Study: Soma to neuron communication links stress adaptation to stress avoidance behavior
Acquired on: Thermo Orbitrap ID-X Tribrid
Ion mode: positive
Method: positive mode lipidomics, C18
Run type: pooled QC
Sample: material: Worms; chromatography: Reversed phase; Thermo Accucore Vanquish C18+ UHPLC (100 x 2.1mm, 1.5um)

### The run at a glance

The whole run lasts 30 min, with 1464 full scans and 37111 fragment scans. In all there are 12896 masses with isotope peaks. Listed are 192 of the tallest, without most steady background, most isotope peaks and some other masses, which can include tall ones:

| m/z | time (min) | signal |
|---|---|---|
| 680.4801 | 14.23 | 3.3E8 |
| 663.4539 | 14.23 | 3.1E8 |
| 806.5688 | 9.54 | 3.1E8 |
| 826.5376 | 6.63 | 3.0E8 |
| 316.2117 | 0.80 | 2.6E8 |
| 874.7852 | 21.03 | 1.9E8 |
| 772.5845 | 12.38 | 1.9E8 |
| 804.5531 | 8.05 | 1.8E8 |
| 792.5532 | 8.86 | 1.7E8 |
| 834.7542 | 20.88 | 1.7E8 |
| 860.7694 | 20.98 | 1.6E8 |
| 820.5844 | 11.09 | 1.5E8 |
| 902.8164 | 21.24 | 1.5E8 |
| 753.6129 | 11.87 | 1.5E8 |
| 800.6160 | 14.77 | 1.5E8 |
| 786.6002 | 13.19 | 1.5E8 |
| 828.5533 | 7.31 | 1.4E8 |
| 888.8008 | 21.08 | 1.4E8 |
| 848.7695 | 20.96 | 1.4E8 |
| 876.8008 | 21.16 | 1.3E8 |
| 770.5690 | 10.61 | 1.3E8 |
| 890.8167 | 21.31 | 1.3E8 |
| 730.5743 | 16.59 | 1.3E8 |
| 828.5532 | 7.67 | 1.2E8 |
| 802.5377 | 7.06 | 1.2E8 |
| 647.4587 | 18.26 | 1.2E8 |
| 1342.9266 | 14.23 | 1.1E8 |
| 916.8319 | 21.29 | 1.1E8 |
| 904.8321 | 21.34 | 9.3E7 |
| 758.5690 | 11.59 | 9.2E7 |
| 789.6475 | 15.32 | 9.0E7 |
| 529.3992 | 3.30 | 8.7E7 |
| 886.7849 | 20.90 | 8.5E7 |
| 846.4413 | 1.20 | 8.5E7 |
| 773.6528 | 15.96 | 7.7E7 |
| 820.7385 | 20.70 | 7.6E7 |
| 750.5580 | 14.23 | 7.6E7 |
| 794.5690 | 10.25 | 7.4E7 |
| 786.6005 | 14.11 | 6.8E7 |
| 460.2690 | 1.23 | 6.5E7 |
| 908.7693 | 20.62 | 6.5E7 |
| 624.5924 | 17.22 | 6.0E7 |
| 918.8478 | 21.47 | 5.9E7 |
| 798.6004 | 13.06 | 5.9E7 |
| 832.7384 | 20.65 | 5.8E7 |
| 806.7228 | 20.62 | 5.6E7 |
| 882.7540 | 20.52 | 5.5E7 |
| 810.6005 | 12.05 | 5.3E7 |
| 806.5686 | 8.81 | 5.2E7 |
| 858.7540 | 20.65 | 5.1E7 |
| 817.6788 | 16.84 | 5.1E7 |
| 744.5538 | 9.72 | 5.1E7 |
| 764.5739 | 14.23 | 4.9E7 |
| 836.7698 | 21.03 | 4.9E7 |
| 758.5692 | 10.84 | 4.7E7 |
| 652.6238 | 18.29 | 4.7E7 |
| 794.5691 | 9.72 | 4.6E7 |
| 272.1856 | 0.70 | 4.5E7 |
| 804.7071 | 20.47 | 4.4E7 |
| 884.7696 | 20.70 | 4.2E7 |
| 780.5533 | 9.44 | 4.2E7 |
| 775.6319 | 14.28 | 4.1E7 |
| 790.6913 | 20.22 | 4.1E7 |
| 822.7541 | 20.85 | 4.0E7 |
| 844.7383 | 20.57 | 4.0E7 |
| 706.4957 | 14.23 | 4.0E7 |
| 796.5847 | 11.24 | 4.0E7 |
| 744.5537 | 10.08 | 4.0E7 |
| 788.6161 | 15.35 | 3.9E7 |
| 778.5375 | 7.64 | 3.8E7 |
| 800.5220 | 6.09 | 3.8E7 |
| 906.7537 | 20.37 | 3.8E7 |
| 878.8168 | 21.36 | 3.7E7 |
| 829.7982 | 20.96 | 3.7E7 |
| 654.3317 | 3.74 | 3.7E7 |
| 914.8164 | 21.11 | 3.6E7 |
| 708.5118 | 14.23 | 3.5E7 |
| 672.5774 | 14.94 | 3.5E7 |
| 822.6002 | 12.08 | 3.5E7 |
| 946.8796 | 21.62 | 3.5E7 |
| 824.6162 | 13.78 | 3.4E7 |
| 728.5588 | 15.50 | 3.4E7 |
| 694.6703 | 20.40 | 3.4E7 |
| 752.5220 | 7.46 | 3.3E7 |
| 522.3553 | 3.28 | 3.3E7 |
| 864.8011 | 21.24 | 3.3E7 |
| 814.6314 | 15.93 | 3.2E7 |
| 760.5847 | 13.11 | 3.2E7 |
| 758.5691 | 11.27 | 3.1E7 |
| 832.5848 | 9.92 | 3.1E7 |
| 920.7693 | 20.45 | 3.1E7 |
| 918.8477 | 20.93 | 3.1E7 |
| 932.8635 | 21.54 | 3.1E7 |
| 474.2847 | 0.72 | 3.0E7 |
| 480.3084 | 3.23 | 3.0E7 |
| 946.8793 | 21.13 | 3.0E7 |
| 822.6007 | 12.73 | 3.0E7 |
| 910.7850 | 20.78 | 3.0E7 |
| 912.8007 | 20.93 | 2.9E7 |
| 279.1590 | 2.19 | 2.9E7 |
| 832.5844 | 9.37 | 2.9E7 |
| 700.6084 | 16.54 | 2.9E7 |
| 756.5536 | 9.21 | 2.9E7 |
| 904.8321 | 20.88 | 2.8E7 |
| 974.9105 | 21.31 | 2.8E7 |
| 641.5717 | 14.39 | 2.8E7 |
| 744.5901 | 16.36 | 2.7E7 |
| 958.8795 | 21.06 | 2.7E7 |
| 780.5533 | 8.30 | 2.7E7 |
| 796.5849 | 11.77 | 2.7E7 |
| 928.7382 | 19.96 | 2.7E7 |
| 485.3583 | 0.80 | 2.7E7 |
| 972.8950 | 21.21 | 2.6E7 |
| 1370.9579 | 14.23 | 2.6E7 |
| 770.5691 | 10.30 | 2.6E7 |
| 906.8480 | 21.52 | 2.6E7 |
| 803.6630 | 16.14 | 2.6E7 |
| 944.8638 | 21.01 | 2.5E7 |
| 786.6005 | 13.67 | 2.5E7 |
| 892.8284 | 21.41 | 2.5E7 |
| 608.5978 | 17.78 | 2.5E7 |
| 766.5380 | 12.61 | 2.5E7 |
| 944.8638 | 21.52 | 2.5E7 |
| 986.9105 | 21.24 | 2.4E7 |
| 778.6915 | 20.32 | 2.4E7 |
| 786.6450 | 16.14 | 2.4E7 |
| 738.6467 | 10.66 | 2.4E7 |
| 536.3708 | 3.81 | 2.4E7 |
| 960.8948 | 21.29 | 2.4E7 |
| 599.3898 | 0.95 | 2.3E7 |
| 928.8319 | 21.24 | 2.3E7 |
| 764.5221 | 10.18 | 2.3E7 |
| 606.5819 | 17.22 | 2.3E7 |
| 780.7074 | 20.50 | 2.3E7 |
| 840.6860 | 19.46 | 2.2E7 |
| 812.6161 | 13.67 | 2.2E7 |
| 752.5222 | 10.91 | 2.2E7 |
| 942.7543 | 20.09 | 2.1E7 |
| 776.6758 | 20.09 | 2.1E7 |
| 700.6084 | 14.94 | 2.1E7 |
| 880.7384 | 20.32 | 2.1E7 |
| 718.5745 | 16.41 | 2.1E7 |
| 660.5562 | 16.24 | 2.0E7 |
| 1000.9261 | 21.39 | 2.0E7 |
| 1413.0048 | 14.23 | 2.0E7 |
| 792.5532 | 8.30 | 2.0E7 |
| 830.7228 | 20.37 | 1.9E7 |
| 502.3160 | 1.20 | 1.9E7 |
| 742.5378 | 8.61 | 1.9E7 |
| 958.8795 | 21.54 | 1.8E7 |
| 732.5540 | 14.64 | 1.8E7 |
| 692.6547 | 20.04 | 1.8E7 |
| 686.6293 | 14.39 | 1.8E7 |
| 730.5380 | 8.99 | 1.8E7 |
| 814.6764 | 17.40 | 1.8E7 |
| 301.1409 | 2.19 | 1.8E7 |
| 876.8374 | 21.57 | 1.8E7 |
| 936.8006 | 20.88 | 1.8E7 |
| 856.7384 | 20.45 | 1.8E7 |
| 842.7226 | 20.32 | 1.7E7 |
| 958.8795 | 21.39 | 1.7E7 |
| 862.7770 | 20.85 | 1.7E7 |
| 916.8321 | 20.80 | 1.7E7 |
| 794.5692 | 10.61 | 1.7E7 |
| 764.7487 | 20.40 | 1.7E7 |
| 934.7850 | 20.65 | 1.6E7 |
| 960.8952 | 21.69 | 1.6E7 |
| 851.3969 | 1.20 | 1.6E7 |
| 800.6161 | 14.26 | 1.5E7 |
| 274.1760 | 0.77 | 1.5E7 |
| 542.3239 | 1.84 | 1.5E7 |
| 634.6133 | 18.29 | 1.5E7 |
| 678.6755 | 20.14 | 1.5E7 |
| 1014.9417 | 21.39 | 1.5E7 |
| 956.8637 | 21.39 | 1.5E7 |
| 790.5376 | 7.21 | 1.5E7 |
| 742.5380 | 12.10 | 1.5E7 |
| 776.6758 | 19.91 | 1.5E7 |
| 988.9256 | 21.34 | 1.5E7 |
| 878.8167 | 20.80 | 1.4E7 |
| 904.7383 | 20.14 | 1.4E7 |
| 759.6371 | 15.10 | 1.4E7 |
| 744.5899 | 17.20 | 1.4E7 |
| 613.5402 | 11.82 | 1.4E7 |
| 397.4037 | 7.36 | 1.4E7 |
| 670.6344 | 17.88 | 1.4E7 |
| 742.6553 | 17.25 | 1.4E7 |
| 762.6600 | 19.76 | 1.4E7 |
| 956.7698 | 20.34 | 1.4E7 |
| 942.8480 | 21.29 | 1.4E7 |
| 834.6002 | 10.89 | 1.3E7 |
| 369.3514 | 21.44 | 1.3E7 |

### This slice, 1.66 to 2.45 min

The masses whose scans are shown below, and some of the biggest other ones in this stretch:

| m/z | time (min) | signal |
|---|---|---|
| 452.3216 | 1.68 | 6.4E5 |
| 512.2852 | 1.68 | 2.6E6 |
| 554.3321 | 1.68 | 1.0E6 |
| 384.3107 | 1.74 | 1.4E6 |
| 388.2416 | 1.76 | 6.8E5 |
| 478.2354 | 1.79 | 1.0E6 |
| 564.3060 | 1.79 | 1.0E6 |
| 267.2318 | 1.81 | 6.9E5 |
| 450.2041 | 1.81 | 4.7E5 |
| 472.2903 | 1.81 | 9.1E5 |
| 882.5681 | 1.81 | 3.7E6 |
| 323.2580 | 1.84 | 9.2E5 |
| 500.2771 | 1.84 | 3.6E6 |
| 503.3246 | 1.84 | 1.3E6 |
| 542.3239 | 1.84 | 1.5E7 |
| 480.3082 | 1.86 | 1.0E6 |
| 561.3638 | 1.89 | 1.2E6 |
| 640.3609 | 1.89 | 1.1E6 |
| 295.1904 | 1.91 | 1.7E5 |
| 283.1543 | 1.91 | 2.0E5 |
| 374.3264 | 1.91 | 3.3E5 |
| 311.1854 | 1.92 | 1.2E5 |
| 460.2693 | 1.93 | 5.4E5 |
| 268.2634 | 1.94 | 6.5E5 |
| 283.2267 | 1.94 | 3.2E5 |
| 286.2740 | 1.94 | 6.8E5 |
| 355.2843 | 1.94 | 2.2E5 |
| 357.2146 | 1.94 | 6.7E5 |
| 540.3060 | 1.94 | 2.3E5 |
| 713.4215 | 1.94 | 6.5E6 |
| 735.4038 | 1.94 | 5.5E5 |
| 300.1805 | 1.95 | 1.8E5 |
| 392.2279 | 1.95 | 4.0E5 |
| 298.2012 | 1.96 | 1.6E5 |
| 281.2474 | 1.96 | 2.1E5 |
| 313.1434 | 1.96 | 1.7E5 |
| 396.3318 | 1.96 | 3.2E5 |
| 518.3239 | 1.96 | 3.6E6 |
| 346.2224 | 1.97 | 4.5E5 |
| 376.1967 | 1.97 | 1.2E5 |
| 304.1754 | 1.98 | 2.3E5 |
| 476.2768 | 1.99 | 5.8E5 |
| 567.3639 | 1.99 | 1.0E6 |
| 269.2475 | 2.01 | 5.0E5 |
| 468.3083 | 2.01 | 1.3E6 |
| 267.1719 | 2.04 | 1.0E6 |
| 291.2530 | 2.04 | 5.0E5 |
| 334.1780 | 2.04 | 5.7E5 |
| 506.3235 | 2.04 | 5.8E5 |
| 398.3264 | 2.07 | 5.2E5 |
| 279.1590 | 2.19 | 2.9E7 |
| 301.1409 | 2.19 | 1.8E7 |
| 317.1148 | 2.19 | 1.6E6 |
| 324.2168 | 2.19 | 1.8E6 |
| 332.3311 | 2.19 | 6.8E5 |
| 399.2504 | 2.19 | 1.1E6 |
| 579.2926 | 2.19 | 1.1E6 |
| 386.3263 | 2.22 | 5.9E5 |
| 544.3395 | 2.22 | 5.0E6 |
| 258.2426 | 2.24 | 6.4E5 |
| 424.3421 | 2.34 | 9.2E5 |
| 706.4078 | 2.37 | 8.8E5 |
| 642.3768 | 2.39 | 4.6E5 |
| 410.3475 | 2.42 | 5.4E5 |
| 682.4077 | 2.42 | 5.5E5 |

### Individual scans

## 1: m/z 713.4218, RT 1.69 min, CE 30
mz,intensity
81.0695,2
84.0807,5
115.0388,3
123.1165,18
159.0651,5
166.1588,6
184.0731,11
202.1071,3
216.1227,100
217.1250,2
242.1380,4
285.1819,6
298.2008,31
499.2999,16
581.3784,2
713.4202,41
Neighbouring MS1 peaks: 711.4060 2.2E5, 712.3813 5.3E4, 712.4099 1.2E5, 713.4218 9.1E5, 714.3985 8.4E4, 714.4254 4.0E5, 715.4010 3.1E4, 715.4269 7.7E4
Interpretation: Best ion formula, uncertain: C36H61N2O12+.
Peak assignments: 84.0807 C5H10N+; 123.1165 C9H15+; 159.0651 C7H11O4+; 166.1588 C11H20N+; 216.1227 C10H18NO4+; 242.1380 C12H20NO4+; 298.2008 C16H28NO4+; 499.2999 C25H43N2O8+; 713.4202 C36H61N2O12+ (precursor)

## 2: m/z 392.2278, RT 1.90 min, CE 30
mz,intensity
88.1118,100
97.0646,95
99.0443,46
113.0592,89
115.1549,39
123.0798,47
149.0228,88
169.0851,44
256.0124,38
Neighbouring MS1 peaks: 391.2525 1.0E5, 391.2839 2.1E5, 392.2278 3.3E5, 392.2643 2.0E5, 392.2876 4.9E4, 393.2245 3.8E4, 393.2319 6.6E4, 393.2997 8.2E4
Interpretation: Best ion formula, uncertain: C18H34NO8+.
Peak assignments: 97.0646 C6H9O+; 99.0443 C5H7O2+; 113.0592 C6H9O2+; 123.0798 C8H11O+; 149.0228 C8H5O3+; 169.0851 C9H13O3+

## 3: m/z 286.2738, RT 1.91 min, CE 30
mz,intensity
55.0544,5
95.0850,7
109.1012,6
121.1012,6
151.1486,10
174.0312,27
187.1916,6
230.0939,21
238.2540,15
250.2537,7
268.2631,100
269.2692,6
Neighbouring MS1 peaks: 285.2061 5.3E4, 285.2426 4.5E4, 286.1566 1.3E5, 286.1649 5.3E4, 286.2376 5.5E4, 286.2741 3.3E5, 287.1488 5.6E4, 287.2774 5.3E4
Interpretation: Likely formula C17H35NO2 ([M+H]+, ion C17H36NO2+).
Peak assignments: 55.0544 C4H7+; 95.0850 C7H11+; 109.1012 C8H13+; 121.1012 C9H13+; 151.1486 C11H19+; 268.2631 C17H34NO+ loss of H2O

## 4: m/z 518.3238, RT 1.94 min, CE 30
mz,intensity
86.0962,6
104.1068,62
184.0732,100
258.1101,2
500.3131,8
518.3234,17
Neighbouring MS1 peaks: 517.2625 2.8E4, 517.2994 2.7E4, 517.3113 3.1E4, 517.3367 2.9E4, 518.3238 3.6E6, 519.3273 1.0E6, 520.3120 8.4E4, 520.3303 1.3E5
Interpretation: Fragments are those of a lysophosphatidylcholine. Mass fits LPC 18:3, C26H48NO7P, as [M+H]+.
Peak assignments: 86.0962 C5H12N+; 104.1068 C5H14NO+; 184.0732 C5H15NO4P+; 500.3131 C26H47NO6P+ loss of H2O; 518.3234 C26H49NO7P+ (precursor)

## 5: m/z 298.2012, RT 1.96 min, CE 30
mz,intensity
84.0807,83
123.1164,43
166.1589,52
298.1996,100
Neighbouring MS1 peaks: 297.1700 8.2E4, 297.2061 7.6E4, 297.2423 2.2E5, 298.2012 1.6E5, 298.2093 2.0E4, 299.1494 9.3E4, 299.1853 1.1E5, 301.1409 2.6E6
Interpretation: Ion formula C16H28NO4+; adduct and structure open.
Peak assignments: 84.0807 C5H10N+; 123.1164 C9H15+; 166.1589 C11H20N+; 298.1996 C16H28NO4+ (precursor)

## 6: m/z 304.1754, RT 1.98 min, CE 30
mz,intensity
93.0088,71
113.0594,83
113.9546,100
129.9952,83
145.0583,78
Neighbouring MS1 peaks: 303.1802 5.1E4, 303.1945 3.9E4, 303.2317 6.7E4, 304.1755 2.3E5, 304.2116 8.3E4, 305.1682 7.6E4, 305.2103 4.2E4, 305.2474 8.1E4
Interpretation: Best ion formula, uncertain: C14H26NO6+. This scan alone may not settle the call. Much of the strong signal is not assigned to this ion.

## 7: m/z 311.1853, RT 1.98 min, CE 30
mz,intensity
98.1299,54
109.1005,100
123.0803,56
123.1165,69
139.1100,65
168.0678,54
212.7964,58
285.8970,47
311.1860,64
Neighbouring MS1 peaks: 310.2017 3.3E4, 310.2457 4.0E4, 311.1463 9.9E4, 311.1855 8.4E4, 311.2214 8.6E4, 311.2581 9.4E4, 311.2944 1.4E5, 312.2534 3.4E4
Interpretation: Best ion formula, uncertain: C17H27O5+. This spectrum alone may not be enough to confirm it. The spectrum may be mixed.

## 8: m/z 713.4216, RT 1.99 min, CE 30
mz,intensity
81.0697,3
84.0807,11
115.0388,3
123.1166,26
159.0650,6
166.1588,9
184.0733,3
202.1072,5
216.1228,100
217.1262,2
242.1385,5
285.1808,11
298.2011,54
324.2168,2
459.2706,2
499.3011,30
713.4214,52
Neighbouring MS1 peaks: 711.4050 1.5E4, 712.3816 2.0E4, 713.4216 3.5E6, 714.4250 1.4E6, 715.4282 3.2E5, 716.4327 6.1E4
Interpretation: Best ion formula, uncertain: C36H61N2O12+.
Peak assignments: 84.0807 C5H10N+; 123.1166 C9H15+; 159.0650 C7H11O4+; 166.1588 C11H20N+; 202.1072 C9H16NO4+; 216.1228 C10H18NO4+; 242.1385 C12H20NO4+; 285.1808 C14H25N2O4+; 298.2011 C16H28NO4+; 499.3011 C25H43N2O8+; 713.4214 C36H61N2O12+ (precursor)

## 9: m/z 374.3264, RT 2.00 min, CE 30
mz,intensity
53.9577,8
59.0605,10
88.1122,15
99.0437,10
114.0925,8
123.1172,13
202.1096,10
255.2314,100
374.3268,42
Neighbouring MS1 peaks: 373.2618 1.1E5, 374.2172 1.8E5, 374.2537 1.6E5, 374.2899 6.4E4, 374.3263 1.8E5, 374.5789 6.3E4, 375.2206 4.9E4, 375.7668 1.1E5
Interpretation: Best ion formula, uncertain: C21H44NO4+. The spectrum may be mixed.
Peak assignments: 88.1122 C5H14N+; 99.0437 C5H7O2+; 123.1172 C9H15+; 255.2314 C16H31O2+; 374.3268 C21H44NO4+ (precursor)

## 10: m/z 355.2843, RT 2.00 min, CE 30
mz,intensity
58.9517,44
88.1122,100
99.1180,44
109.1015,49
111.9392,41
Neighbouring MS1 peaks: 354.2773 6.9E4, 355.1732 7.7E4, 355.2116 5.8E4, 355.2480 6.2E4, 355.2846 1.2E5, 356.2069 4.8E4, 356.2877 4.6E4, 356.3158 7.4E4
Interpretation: Best ion formula, uncertain: C21H39O4+. This scan alone may not settle the call. Much of the strong signal is not assigned to this ion. The spectrum may be mixed.

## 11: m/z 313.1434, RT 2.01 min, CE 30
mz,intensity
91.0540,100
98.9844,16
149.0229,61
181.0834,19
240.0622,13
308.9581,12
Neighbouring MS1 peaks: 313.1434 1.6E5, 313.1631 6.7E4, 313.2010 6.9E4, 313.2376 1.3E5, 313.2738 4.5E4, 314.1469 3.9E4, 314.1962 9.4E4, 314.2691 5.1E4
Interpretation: Likely Benzyl butyl phthalate, CCCCOC(=O)c1ccccc1C(=O)OCc1ccccc1 or a close isomer (C19H20O4, [M+H]+). The spectrum may be mixed.
Peak assignments: 91.0540 C7H7+; 149.0229 C8H5O3+

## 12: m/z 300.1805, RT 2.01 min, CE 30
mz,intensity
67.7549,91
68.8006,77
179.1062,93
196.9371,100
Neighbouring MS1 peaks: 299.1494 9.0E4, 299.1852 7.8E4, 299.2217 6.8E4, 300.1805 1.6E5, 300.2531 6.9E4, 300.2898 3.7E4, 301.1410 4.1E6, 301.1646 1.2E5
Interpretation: Best ion formula, uncertain: C15H26NO5+. This scan alone may not settle the call. Much of the strong signal is not assigned to this ion. The spectrum may be mixed.

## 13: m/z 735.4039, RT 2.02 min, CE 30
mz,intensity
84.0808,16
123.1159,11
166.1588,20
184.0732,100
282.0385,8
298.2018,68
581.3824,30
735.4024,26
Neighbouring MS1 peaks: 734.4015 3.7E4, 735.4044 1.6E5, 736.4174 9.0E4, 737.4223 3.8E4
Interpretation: By mass alone: 166.1588 C11H20N+, 84.0808 C5H10N+. Possible markers: 84.0808 (lysine or pipecolate immonium).

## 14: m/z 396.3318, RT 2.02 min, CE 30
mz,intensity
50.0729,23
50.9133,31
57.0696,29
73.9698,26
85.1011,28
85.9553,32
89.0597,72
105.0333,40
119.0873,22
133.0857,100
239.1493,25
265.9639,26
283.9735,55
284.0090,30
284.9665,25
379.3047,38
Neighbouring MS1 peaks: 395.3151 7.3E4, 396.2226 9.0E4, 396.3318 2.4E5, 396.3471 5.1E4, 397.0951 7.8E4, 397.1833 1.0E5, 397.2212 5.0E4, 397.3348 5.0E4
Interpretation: [M+NH4]+ of C20H42O6; a weak lead is 2-[2-[2-[2-(2-decoxyethoxy)ethoxy]ethoxy]ethoxy]ethanol, CCCCCCCCCCOCCOCCOCCOCCOCCO or something close to it. Likely class: Organooxygen compounds. The spectrum may be mixed.
Ranked candidates for C20H42O6 [M+NH4]+: 2-[2-[2-[2-(2-decoxyethoxy)ethoxy]ethoxy]ethoxy]ethanol, CCCCCCCCCCOCCOCCOCCOCCOCCO 0.35; none of these 0.65
Peak assignments: 57.0696 C4H9+; 85.1011 C6H13+; 89.0597 C4H9O2+; 105.0333 C7H5O+; 133.0857 C6H13O3+; 239.1493 C10H23O6+; 379.3047 C20H43O6+ loss of NH3

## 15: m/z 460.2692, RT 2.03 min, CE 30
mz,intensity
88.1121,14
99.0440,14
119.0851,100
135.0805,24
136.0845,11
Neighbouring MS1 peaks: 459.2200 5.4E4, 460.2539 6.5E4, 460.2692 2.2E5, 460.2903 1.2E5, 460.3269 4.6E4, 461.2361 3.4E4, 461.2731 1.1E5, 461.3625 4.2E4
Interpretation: Best ion formula, uncertain: C26H38NO6+. The spectrum may be mixed.
Peak assignments: 88.1121 C5H14N+; 99.0440 C5H7O2+; 119.0851 C9H11+; 135.0805 C9H11O+

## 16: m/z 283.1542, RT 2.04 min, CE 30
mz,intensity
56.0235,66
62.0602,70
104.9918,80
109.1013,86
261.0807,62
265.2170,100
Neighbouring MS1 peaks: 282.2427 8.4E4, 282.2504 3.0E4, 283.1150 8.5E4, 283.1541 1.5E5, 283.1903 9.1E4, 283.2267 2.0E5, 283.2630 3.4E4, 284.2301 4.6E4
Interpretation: Ion formula C15H23O5+; adduct and structure open. This scan alone may not settle the call. Much of the strong signal is not assigned to this ion. The spectrum may be mixed.

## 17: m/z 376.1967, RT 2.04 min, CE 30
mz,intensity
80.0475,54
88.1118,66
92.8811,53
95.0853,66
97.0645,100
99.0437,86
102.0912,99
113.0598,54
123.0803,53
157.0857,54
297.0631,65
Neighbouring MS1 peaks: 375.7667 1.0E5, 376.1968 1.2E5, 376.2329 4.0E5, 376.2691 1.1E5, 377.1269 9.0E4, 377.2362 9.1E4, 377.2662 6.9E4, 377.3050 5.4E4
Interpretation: Best ion formula, uncertain: C17H30NO8+. This scan alone may not settle the call. The spectrum may be mixed.
Peak assignments: 88.1118 C5H14N+; 95.0853 C7H11+; 97.0645 C6H9O+; 99.0437 C5H7O2+; 102.0912 C5H12NO+; 113.0598 C6H9O2+; 123.0803 C8H11O+; 157.0857 C8H13O3+

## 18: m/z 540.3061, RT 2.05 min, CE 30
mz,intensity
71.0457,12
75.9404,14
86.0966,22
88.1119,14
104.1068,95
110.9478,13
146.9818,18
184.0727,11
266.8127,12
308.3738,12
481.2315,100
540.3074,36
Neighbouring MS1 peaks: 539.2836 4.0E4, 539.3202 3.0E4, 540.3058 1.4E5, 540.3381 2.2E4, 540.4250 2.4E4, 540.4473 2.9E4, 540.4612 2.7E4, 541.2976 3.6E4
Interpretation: Comes out with scan 4, and together they fit one molecule, C26H48NO7P, as [M+H]+ there and [M+Na]+ here. The ion is then C26H48NNaO7P+.
Peak assignments: 86.0966 C5H12N+; 88.1119 C5H14N+; 104.1068 C5H14NO+; 146.9818 C2H5NaO4P+; 481.2315 C23H39NaO7P+ loss of C3H9N; 540.3074 C26H48NNaO7P+ (precursor)

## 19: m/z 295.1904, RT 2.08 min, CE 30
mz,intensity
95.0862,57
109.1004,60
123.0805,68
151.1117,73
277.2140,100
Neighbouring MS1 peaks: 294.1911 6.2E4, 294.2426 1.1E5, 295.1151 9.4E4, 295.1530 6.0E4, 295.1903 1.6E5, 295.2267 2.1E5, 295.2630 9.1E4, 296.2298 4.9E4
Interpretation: Ion formula C17H27O4+; adduct and structure open. The spectrum may be mixed.
Ranked candidates: Phytuberin, CC(=O)OC(C)(C)C1CCC2(C)COC3(C)C=COC23C1 as [M+H]+ 0.09; Methynolide, CCC1OC(=O)C(C)C(O)C(C)CC(C)C(=O)C=CC1(C)O as [M+H-H2O]+ 0.03; none of these 0.88
Peak assignments: 95.0862 C7H11+; 109.1004 C8H13+; 123.0805 C8H11O+; 151.1117 C10H15O+

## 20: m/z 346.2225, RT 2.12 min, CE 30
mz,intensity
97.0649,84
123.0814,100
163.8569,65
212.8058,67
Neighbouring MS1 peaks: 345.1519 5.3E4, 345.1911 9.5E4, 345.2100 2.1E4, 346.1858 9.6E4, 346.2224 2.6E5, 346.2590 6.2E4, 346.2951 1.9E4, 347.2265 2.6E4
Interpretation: Best ion formula, uncertain: C17H32NO6+. This scan alone may not settle the call.

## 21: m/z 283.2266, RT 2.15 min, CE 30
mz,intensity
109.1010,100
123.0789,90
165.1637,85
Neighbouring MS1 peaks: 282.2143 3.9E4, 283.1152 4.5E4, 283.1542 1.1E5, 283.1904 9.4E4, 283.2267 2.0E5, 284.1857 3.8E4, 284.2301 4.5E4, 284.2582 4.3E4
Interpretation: Best ion formula, uncertain: C17H31O3+. The spectrum may be mixed.
Peak assignments: 109.1010 C8H13+; 165.1637 C12H21+

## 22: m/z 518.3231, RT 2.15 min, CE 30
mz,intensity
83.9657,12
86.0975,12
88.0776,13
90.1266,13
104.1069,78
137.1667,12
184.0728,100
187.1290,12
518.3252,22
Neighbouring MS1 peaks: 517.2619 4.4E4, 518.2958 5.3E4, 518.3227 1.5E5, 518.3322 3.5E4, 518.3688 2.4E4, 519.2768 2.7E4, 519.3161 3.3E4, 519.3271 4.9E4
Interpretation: Lipid: LPC 18:3 (C26H48NO7P, [M+H]+).
Peak assignments: 104.1069 C5H14NO+; 184.0728 C5H15NO4P+; 518.3252 C26H49NO7P+ (precursor)

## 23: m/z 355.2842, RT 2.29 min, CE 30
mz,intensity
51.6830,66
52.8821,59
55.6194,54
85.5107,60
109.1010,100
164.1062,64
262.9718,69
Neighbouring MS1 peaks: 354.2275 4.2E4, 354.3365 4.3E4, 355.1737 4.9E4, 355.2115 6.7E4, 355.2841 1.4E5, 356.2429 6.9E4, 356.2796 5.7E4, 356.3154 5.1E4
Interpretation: Best ion formula, uncertain: C21H39O4+. This scan alone may not settle the call. Much of the strong signal is not assigned to this ion. The spectrum may be mixed.

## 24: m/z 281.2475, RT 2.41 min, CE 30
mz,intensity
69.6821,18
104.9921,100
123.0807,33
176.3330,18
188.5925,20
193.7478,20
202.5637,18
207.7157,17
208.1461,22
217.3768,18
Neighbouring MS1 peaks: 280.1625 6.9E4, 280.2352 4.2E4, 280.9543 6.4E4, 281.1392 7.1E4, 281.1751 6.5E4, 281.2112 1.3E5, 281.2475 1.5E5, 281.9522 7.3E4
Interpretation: Best ion formula, uncertain: C18H33O2+. This scan alone may not settle the call. Much of the strong signal is not assigned to this ion. The spectrum may be mixed.

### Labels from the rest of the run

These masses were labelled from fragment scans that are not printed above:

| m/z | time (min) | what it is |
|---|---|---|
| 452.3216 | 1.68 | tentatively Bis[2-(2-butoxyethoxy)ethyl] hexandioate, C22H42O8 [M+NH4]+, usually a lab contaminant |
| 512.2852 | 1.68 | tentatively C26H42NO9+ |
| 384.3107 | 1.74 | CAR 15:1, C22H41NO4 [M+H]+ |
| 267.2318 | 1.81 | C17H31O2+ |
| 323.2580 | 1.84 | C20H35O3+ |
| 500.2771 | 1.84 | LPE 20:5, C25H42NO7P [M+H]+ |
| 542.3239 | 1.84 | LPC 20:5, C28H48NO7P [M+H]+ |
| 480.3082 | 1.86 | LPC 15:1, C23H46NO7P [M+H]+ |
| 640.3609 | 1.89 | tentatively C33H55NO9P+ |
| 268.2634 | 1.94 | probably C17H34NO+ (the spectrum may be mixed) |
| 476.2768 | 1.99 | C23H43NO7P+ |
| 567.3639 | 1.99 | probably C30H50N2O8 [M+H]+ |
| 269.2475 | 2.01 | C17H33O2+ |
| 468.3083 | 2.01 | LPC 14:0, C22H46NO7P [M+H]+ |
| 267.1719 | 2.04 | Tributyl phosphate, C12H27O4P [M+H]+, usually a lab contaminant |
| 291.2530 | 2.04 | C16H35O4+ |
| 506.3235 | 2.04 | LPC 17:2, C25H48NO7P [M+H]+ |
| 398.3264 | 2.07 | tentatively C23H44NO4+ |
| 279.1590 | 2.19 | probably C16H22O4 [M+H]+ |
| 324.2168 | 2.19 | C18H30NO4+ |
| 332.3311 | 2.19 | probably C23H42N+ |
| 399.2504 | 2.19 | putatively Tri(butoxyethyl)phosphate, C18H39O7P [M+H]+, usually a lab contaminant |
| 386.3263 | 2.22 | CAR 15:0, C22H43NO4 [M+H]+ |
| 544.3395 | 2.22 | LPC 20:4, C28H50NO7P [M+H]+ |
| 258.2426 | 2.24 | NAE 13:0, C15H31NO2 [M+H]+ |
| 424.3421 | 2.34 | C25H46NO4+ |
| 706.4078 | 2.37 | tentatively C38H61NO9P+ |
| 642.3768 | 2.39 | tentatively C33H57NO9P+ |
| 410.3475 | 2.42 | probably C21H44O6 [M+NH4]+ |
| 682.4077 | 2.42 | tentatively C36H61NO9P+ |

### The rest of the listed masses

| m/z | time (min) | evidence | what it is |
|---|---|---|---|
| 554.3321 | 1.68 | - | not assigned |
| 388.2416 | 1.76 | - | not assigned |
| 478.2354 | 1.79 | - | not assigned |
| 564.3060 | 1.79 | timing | probably [M+Na]+ of the molecule that gives 542.3239 (LPC 20:5) |
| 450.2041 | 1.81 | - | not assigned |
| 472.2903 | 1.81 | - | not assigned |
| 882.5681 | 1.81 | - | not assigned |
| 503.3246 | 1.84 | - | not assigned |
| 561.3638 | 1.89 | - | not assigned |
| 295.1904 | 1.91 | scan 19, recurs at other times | C17H27O4+ (the spectrum may be mixed) (perhaps background, or a peak's tail) |
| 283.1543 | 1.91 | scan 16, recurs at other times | probably C15H23O5+ (the spectrum may be mixed) (perhaps background, or a peak's tail) |
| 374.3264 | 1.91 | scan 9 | tentatively C21H44NO4+ (the spectrum may be mixed) |
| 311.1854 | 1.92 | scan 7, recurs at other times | tentatively C17H27O5+ (the spectrum may be mixed) (perhaps background, or a peak's tail) |
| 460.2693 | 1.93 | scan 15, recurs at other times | tentatively C26H38NO6+ (the spectrum may be mixed) (perhaps background, or a peak's tail) |
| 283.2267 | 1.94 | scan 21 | tentatively C17H31O3+ (the spectrum may be mixed) |
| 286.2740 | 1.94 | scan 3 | probably C17H35NO2 [M+H]+ |
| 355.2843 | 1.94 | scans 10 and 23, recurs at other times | tentatively C21H39O4+ (the spectrum may be mixed) (perhaps background, or a peak's tail) |
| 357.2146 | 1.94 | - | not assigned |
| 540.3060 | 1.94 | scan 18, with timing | probably [M+Na]+ of the molecule that gives 518.3239 (LPC 18:3) |
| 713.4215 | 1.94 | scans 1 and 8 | tentatively C36H61N2O12+ |
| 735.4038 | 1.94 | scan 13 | not assigned |
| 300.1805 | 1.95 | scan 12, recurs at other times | tentatively C15H26NO5+ (the spectrum may be mixed) (perhaps background, or a peak's tail) |
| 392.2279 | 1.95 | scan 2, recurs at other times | tentatively C18H34NO8+ (perhaps background, or a peak's tail) |
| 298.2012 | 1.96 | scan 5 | C16H28NO4+ |
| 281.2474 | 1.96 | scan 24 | tentatively C18H33O2+ (the spectrum may be mixed) |
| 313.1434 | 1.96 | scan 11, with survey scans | probably an isotope peak of 311.1462, and not the ion that its scan alone suggests |
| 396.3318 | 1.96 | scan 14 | tentatively 2-[2-[2-[2-(2-decoxyethoxy)ethoxy]ethoxy]ethoxy]ethanol or an isomer, C20H42O6 [M+NH4]+ (the spectrum may be mixed), usually a lab contaminant |
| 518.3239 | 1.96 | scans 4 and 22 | LPC 18:3, C26H48NO7P [M+H]+ |
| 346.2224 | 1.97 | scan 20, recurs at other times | tentatively C17H32NO6+ (perhaps background, or a peak's tail) |
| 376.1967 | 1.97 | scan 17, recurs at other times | tentatively C17H30NO8+ (the spectrum may be mixed) (perhaps background, or a peak's tail) |
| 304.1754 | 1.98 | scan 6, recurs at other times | tentatively C14H26NO6+ (the spectrum may be mixed) (perhaps background, or a peak's tail) |
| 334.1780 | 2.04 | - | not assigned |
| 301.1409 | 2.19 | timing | probably [M+Na]+ of the molecule that gives 279.1590 (C16H22O4) |
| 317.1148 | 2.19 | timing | probably [M+K]+ of the molecule that gives 279.1590 (C16H22O4) |
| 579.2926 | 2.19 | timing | probably [2M+Na]+ of the molecule that gives 279.1590 (C16H22O4) |

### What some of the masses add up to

- At 1.84 min, 2 masses probably come from one molecule, LPC 20:5 (C28H48NO7P): 542.3239 [M+H]+ and 564.3060 [M+Na]+.
- At 1.96 min, 2 masses probably come from one molecule, LPC 18:3 (C26H48NO7P): 518.3239 [M+H]+ and 540.3060 [M+Na]+.
- At 2.19 min, 4 masses probably come from one molecule, C16H22O4: 279.1590 [M+H]+, 301.1409 [M+Na]+, 317.1148 [M+K]+ and 579.2926 [2M+Na]+.